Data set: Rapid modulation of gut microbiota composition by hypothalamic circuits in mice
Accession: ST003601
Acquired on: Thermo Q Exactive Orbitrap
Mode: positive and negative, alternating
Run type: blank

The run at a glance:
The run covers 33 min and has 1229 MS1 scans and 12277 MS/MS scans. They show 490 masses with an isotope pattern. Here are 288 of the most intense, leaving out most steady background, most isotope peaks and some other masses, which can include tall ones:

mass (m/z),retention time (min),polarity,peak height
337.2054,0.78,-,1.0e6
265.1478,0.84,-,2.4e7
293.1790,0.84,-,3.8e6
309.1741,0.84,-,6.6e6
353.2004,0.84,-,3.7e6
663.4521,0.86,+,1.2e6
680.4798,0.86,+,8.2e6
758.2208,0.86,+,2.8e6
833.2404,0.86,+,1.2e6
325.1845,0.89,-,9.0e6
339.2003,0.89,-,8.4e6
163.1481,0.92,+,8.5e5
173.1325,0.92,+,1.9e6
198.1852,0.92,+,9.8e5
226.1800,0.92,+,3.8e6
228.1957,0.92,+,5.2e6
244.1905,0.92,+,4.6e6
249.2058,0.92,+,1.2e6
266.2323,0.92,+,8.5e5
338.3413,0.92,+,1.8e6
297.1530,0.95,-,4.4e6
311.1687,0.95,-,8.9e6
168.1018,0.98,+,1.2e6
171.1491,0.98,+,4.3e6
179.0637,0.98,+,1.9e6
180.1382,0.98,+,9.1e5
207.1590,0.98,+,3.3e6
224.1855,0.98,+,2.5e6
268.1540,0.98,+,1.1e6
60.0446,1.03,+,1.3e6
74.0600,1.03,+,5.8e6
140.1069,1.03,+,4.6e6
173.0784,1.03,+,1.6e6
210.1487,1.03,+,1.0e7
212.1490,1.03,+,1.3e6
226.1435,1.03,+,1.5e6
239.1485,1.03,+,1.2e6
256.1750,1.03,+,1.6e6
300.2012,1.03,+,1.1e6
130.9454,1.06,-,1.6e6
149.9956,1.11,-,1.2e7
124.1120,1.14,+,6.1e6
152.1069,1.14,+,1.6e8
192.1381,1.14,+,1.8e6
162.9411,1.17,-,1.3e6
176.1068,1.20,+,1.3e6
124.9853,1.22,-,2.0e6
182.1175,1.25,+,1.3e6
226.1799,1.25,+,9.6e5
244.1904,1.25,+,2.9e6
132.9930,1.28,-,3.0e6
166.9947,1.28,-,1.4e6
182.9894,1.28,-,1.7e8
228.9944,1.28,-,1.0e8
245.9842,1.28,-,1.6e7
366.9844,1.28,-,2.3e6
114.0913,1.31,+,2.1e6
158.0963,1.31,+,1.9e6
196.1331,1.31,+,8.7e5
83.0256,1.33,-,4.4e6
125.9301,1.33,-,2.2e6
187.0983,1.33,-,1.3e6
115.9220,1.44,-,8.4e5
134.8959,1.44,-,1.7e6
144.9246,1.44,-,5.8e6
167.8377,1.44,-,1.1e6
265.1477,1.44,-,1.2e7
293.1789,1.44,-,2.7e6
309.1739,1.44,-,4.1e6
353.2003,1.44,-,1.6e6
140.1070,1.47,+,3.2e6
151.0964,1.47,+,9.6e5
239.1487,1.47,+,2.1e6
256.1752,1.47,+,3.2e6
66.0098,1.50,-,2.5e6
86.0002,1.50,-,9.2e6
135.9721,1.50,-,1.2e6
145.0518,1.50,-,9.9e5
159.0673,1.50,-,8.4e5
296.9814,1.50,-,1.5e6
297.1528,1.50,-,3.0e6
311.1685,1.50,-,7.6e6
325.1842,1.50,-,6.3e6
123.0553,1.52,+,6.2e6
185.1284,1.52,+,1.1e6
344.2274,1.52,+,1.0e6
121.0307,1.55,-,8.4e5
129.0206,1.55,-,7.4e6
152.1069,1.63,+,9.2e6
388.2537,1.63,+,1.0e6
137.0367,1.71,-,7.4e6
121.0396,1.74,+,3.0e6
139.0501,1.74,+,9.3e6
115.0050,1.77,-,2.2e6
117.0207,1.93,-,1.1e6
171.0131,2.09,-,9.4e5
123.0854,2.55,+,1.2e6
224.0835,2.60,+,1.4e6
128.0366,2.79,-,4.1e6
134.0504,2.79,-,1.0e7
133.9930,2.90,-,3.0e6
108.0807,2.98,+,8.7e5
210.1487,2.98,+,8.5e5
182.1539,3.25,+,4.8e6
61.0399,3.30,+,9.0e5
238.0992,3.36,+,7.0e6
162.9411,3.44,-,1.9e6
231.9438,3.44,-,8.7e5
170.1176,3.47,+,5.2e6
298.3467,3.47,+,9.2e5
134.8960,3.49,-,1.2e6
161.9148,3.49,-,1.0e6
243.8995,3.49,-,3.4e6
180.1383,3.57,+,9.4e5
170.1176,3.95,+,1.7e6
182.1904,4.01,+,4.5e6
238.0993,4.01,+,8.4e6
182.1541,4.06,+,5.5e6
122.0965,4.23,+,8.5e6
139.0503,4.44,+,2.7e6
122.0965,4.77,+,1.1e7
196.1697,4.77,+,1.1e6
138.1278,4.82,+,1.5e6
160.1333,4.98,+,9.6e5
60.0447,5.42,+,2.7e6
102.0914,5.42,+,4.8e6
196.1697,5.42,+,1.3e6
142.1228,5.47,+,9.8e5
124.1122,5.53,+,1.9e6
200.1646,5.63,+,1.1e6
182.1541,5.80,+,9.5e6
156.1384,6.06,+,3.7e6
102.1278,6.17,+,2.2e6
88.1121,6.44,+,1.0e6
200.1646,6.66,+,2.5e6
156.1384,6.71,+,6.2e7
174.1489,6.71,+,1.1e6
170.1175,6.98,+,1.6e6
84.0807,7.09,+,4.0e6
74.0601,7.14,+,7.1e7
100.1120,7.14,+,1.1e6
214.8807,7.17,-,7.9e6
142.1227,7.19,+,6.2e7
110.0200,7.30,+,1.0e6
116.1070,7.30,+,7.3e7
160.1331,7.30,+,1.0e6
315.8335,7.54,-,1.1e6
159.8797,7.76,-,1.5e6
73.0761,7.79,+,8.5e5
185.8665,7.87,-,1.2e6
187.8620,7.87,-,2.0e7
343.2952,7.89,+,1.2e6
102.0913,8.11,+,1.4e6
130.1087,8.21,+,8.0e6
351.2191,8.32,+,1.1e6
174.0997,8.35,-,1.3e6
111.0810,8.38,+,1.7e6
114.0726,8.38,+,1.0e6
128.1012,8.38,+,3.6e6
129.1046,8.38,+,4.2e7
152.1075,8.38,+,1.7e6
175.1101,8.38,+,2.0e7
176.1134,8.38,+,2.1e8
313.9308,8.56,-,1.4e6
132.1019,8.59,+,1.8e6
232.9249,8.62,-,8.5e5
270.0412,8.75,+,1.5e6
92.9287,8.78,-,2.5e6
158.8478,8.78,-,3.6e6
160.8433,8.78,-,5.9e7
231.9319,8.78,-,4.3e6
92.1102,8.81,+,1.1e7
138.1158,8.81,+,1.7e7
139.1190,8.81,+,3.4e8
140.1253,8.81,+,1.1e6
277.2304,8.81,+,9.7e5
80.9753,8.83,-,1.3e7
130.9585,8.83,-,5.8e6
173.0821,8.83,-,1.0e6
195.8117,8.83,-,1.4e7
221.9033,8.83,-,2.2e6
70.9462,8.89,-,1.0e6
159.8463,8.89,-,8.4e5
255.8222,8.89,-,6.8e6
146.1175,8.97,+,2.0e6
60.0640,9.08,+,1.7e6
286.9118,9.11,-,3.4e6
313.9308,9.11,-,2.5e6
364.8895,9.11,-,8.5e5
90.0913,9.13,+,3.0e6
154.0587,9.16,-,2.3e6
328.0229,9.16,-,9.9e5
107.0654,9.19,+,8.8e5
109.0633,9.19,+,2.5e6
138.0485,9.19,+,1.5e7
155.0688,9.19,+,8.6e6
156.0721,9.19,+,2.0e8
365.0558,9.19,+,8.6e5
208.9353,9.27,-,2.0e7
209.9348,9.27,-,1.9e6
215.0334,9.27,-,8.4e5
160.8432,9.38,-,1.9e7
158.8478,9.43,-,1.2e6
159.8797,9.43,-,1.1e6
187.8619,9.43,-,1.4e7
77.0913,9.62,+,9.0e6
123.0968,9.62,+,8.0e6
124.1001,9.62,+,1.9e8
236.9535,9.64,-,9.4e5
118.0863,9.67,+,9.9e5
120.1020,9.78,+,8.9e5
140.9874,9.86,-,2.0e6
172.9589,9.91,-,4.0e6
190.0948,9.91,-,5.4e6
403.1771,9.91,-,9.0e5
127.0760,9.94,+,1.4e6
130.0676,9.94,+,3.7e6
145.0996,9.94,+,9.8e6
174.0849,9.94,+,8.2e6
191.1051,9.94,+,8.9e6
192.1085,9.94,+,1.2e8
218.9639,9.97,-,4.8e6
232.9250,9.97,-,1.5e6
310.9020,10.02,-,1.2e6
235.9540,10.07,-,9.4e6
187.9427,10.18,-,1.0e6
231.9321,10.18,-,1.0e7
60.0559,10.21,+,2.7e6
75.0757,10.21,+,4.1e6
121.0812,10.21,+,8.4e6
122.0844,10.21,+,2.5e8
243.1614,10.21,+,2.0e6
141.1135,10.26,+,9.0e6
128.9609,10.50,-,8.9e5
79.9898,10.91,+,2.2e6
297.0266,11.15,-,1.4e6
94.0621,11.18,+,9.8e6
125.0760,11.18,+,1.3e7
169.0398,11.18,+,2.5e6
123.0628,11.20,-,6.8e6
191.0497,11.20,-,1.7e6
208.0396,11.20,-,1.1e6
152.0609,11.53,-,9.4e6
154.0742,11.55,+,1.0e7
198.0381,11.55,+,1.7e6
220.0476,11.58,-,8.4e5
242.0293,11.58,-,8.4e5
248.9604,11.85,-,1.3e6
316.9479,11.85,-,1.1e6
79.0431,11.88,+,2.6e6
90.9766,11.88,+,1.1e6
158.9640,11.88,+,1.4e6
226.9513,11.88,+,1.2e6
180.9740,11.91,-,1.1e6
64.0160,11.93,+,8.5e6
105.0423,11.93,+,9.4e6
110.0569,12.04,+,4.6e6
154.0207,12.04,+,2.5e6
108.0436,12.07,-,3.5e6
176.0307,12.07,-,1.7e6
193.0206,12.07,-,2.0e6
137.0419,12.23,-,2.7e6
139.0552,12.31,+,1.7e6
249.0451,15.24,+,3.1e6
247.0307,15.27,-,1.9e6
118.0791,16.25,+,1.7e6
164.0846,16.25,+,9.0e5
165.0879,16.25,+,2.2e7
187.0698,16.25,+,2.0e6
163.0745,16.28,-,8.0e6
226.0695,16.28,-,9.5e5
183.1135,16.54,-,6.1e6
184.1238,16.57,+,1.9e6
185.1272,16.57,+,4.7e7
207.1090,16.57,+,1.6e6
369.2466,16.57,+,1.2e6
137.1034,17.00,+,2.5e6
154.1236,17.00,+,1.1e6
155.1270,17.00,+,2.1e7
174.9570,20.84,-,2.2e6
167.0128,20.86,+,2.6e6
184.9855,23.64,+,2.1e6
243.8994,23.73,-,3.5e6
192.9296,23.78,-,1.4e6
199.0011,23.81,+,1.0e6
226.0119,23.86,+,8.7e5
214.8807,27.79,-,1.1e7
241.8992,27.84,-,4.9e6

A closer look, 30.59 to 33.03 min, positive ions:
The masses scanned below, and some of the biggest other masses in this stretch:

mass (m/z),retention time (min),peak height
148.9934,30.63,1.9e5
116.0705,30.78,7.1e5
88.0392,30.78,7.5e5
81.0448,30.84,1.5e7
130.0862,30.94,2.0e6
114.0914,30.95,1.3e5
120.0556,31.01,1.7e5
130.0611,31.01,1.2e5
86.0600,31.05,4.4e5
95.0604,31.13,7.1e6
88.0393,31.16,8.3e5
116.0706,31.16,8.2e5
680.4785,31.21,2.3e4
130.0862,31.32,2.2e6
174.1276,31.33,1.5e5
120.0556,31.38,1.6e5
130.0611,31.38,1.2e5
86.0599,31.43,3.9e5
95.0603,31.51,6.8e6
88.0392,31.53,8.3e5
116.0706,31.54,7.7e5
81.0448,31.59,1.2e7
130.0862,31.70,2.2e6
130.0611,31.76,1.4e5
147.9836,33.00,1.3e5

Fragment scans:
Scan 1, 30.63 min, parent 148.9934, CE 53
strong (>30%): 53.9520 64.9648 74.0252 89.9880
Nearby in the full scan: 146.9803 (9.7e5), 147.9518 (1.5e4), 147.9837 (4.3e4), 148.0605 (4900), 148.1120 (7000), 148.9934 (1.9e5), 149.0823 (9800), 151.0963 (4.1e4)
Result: Reads as inorganic or metal-containing ion. (p = 0.65)

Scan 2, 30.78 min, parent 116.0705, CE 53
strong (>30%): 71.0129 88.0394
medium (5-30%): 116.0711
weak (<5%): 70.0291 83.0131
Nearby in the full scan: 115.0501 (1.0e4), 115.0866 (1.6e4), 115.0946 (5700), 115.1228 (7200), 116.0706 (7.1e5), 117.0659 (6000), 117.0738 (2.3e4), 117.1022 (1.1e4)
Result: Likely formula C5H9NO2 ([M+H]+, ion C5H10NO2+). (p = 0.94).
Fragment ions: 116.0711 precursor; 88.0394 C3H6NO2+ loss of C2H4; 71.0129 C3H3O2+ loss of C2H7N

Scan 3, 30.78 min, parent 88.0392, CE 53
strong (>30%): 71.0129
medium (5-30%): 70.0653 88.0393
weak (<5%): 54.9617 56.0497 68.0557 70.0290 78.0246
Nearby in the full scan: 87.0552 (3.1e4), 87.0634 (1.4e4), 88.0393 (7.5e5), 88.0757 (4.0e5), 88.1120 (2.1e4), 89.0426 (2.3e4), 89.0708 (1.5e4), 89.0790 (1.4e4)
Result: Composition C3H6NO2+; not identified further. (p = 1.00).
Fragment ions: 88.0393 precursor; 71.0129 C3H3O2+ loss of NH3; 70.0290 C3H4NO+ loss of H2O

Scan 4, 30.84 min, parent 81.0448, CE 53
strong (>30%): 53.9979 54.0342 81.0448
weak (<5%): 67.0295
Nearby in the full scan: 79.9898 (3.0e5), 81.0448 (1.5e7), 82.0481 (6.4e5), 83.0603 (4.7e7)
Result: Likely formula C4H4N2 ([M+H]+, ion C4H5N2+). (p = 0.90).
Fragment ions: 81.0448 precursor; 54.0342 C3H4N+ loss of HCN

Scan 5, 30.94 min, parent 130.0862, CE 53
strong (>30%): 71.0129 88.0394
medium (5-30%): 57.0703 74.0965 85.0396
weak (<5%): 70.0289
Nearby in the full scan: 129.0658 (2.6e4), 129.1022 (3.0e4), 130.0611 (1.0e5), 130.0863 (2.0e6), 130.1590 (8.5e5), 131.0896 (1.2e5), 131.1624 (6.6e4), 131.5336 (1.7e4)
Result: Likely formula C6H11NO2 ([M+H]+, ion C6H12NO2+). (p = 0.95).
Structure candidates for C6H11NO2 [M+H]+, most likely first: CC(C)NC(=O)C=CO (in silico) 0.09; 3-propoxyprop-2-enamide, CCCOC=CC(N)=O 0.03; 3-hydroxy-N-propylprop-2-enamide, CCCNC(=O)C=CO 0.03; not listed 0.85
Fragment ions: 88.0394 C3H6NO2+ loss of C3H6; 74.0965 C4H12N+ loss of C2O2; 71.0129 C3H3O2+ loss of C3H9N; 57.0703 C4H9+ loss of C2H3NO2

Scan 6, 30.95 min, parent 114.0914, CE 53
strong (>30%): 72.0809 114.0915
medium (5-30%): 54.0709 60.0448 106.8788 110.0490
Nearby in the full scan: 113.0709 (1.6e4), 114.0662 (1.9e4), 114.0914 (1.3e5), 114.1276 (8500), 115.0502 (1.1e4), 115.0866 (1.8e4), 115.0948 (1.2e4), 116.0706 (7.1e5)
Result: Composition C6H12NO+; not identified further. (p = 0.97).
Structure candidates, most likely first: N-acetylpyrrolidine, CC(=O)N1CCCC1 as [M+H]+ 0.05; 1-(2,3-dimethylaziridin-1-yl)ethanone, CC(=O)N1C(C)C1C as [M+H]+ 0.04; 1-(1-methylazetidin-1-ium-1-yl)ethanone, CC(=O)[N+]1(C)CCC1 as [M]+ 0.03; not listed 0.88
Fragment ions: 114.0915 precursor; 72.0809 C4H10N+ loss of C2H2O; 60.0448 C2H6NO+ loss of C4H6

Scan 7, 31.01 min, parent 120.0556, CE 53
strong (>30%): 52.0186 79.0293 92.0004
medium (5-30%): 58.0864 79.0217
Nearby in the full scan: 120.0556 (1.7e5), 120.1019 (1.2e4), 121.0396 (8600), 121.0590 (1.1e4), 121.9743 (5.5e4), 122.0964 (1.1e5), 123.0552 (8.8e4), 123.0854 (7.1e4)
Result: Composition C6H6N3+; not identified further. (p = 1.00).
Fragment ions: 79.0293 C4H3N2+ loss of C2H3N; 52.0186 C3H2N+ loss of C3H4N2

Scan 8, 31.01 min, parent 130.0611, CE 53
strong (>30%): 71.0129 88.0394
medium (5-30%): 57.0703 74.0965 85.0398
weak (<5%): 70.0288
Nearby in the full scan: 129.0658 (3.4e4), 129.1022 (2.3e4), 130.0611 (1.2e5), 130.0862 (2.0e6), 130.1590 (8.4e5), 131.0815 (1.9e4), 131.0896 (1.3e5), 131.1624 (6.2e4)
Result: Likely formula C4H7N3O2 ([M+H]+, ion C4H8N3O2+). (p = 0.98).
Fragment ions: 88.0394 C3H6NO2+ loss of CH2N2; 85.0398 C3H5N2O+ loss of CH3NO; 71.0129 C3H3O2+ loss of CH5N3

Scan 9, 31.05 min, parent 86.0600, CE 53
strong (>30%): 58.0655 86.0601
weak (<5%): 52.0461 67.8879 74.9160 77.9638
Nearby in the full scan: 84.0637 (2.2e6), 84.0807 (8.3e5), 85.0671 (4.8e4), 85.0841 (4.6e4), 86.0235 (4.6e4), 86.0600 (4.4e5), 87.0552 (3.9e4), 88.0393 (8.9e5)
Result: Composition C4H8NO+; not identified further. (p = 0.98).
Structure candidates for C4H7NO [M+H]+, most likely first: 1,3-dimethylaziridin-2-one, CC1C(=O)N1C 0.15; 3-ethylaziridin-2-one, CCC1NC1=O 0.05; not listed 0.80
Fragment ions: 86.0601 precursor; 58.0655 C3H8N+ loss of CO

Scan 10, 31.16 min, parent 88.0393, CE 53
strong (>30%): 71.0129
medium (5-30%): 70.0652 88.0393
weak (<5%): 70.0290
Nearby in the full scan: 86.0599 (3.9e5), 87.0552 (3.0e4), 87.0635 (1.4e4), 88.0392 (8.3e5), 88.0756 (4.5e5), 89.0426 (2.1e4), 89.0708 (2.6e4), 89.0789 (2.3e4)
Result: Composition C3H6NO2+; not identified further. (p = 1.00).
Fragment ions: 88.0393 precursor; 71.0129 C3H3O2+ loss of NH3; 70.0290 C3H4NO+ loss of H2O

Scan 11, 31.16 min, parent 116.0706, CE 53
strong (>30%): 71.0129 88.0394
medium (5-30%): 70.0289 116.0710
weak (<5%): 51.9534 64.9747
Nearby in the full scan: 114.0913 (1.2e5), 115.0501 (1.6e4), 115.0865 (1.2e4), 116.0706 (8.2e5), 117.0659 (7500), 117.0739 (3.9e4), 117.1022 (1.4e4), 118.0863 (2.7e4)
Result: Likely formula C5H9NO2 ([M+H]+, ion C5H10NO2+). (p = 0.94).
Fragment ions: 116.0710 precursor; 88.0394 C3H6NO2+ loss of C2H4; 71.0129 C3H3O2+ loss of C2H7N; 70.0289 C3H4NO+ loss of C2H6O

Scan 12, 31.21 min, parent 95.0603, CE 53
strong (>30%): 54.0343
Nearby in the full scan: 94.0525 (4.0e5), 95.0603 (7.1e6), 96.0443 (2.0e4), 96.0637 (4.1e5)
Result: Composition C5H7N2+; not identified further. (p = 1.00).
Fragment ions: 54.0343 C3H4N+ loss of C2H3N

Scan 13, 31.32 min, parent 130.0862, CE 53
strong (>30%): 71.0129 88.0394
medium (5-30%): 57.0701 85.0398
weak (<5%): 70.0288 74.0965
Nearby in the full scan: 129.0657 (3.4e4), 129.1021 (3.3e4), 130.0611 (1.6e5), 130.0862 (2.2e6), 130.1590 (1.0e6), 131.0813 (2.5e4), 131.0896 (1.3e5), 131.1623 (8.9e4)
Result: Likely formula C6H11NO2 ([M+H]+, ion C6H12NO2+). (p = 0.95).
Structure candidates for C6H11NO2 [M+H]+, most likely first: CC(C)NC(=O)C=CO (in silico) 0.09; 3-propoxyprop-2-enamide, CCCOC=CC(N)=O 0.03; 3-hydroxy-N-propylprop-2-enamide, CCCNC(=O)C=CO 0.03; not listed 0.85
Fragment ions: 88.0394 C3H6NO2+ loss of C3H6; 74.0965 C4H12N+ loss of C2O2; 71.0129 C3H3O2+ loss of C3H9N; 70.0288 C3H4NO+ loss of C3H8O; 57.0701 C4H9+ loss of C2H3NO2

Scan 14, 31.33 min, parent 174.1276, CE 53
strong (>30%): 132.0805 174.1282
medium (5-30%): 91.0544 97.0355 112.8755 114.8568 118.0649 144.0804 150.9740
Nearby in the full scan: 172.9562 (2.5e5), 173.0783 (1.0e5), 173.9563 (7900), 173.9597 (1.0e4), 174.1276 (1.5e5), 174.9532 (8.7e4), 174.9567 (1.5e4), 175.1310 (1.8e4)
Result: Composition C12H16N+; not identified further. (p = 1.00).
Structure candidates for C12H15N [M+H]+, most likely first: 2,2,4-Trimethyl-1,2-dihydroquinoline, CC1=CC(C)(C)Nc2ccccc21 0.45; not listed 0.55
Fragment ions: 174.1282 precursor; 144.0804 C10H10N+ loss of C2H6; 132.0805 C9H10N+ loss of C3H6; 118.0649 C8H8N+ loss of C4H8; 91.0544 C7H7+ loss of C5H9N

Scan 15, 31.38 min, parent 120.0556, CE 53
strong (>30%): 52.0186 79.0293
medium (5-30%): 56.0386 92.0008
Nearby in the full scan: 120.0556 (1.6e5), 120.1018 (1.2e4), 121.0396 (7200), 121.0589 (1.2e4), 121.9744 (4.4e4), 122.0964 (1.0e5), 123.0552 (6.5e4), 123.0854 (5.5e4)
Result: Composition C6H6N3+; not identified further. (p = 1.00).
Fragment ions: 79.0293 C4H3N2+ loss of C2H3N; 52.0186 C3H2N+ loss of C3H4N2

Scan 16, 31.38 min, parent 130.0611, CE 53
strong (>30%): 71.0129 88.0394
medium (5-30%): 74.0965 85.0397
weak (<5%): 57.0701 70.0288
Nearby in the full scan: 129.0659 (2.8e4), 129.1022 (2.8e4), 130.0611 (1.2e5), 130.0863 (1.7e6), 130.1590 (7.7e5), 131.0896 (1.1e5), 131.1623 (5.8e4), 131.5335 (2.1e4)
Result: Likely formula C4H7N3O2 ([M+H]+, ion C4H8N3O2+). (p = 0.98).
Fragment ions: 88.0394 C3H6NO2+ loss of CH2N2; 85.0397 C3H5N2O+ loss of CH3NO; 71.0129 C3H3O2+ loss of CH5N3

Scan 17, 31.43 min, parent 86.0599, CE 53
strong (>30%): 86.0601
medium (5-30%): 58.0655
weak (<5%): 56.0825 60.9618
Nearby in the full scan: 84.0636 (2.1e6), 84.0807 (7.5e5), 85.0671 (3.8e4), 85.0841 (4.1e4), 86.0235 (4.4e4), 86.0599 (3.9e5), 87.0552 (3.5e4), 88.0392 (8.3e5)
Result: Composition C4H8NO+; not identified further. (p = 0.99).
Structure candidates for C4H7NO [M+H]+, most likely first: 1,3-dimethylaziridin-2-one, CC1C(=O)N1C 0.09; 3-ethylaziridin-2-one, CCC1NC1=O 0.04; not listed 0.87
Fragment ions: 86.0601 precursor; 58.0655 C3H8N+ loss of CO

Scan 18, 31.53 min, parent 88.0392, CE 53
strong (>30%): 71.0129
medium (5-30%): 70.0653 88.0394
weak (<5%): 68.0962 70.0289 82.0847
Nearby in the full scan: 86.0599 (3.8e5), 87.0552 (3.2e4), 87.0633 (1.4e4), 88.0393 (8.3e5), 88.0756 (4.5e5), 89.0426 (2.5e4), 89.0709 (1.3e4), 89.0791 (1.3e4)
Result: Composition C3H6NO2+; not identified further. (p = 1.00).
Fragment ions: 88.0394 precursor; 71.0129 C3H3O2+ loss of NH3

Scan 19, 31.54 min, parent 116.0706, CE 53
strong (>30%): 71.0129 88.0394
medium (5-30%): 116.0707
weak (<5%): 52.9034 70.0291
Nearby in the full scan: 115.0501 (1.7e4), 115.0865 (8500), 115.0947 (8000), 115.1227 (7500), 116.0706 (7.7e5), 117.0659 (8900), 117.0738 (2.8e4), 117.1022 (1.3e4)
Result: Likely formula C5H9NO2 ([M+H]+, ion C5H10NO2+). (p = 0.94).
Fragment ions: 116.0707 precursor; 88.0394 C3H6NO2+ loss of C2H4; 71.0129 C3H3O2+ loss of C2H7N

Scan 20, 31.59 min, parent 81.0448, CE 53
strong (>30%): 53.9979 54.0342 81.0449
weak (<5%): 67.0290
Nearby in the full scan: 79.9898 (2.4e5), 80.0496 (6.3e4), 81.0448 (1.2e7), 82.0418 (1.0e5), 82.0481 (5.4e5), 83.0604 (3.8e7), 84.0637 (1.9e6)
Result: Likely formula C4H4N2 ([M+H]+, ion C4H5N2+). (p = 0.90).
Fragment ions: 81.0449 precursor; 54.0342 C3H4N+ loss of HCN

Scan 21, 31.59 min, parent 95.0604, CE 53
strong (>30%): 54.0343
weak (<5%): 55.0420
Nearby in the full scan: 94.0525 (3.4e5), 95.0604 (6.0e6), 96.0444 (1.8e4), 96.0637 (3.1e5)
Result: Composition C5H7N2+; not identified further. (p = 1.00).
Fragment ions: 54.0343 C3H4N+ loss of C2H3N

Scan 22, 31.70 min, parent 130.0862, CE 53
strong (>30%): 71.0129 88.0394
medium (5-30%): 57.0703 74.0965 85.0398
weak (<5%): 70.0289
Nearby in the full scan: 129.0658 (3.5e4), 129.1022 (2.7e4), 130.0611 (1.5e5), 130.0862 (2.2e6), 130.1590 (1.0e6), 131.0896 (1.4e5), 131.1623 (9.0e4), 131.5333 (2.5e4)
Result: Composition C6H12NO2+; not identified further. (p = 1.00).
Fragment ions: 88.0394 C3H6NO2+ loss of C3H6; 74.0965 C4H12N+ loss of C2O2; 71.0129 C3H3O2+ loss of C3H9N; 57.0703 C4H9+ loss of C2H3NO2

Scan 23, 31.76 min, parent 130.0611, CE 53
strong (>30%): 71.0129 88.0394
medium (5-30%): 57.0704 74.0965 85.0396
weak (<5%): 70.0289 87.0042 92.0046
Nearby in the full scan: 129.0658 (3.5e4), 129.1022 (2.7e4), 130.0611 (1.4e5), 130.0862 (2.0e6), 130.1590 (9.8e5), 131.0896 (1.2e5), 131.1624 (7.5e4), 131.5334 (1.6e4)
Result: Likely formula C4H7N3O2 ([M+H]+, ion C4H8N3O2+). (p = 0.98).
Fragment ions: 88.0394 C3H6NO2+ loss of CH2N2; 85.0396 C3H5N2O+ loss of CH3NO; 71.0129 C3H3O2+ loss of CH5N3

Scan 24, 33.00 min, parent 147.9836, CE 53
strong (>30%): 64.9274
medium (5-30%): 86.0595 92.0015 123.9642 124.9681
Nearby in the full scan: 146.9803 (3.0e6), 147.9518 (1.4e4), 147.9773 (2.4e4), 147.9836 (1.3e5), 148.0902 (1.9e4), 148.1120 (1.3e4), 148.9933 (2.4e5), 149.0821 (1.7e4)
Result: Reads as inorganic or metal-containing ion. (p = 0.80)

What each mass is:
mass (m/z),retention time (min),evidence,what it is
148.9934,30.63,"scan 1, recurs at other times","probably an inorganic or metal-containing ion (perhaps background, or a peak's tail)"
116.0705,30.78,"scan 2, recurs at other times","probably C5H9NO2 [M+H]+ (perhaps background, or a peak's tail)"
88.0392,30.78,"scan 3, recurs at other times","C3H6NO2+ (perhaps background, or a peak's tail)"
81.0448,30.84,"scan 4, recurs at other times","probably C4H4N2 [M+H]+ (perhaps background, or a peak's tail)"
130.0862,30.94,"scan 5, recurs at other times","probably C6H11NO2 [M+H]+ (perhaps background, or a peak's tail)"
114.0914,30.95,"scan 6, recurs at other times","C6H12NO+ (perhaps background, or a peak's tail)"
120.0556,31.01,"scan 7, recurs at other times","C6H6N3+ (perhaps background, or a peak's tail)"
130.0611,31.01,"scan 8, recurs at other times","probably C4H7N3O2 [M+H]+ (perhaps background, or a peak's tail)"
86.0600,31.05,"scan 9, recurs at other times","C4H8NO+ (perhaps background, or a peak's tail)"
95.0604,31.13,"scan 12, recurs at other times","C5H7N2+ (perhaps background, or a peak's tail)"
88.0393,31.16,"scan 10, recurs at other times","C3H6NO2+ (perhaps background, or a peak's tail)"
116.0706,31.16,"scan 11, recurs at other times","probably C5H9NO2 [M+H]+ (perhaps background, or a peak's tail)"
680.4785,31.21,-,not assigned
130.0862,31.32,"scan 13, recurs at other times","probably C6H11NO2 [M+H]+ (perhaps background, or a peak's tail)"
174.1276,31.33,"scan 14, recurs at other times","C12H16N+ (perhaps background, or a peak's tail)"
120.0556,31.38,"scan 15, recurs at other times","C6H6N3+ (perhaps background, or a peak's tail)"
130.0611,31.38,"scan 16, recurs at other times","probably C4H7N3O2 [M+H]+ (perhaps background, or a peak's tail)"
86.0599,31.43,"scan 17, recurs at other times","C4H8NO+ (perhaps background, or a peak's tail)"
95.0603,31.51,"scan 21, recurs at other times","C5H7N2+ (perhaps background, or a peak's tail)"
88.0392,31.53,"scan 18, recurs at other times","C3H6NO2+ (perhaps background, or a peak's tail)"
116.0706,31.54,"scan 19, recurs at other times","probably C5H9NO2 [M+H]+ (perhaps background, or a peak's tail)"
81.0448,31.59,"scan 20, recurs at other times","probably C4H4N2 [M+H]+ (perhaps background, or a peak's tail)"
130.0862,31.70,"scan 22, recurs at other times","C6H12NO2+ (perhaps background, or a peak's tail)"
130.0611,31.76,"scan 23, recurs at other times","probably C4H7N3O2 [M+H]+ (perhaps background, or a peak's tail)"
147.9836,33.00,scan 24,probably an inorganic or metal-containing ion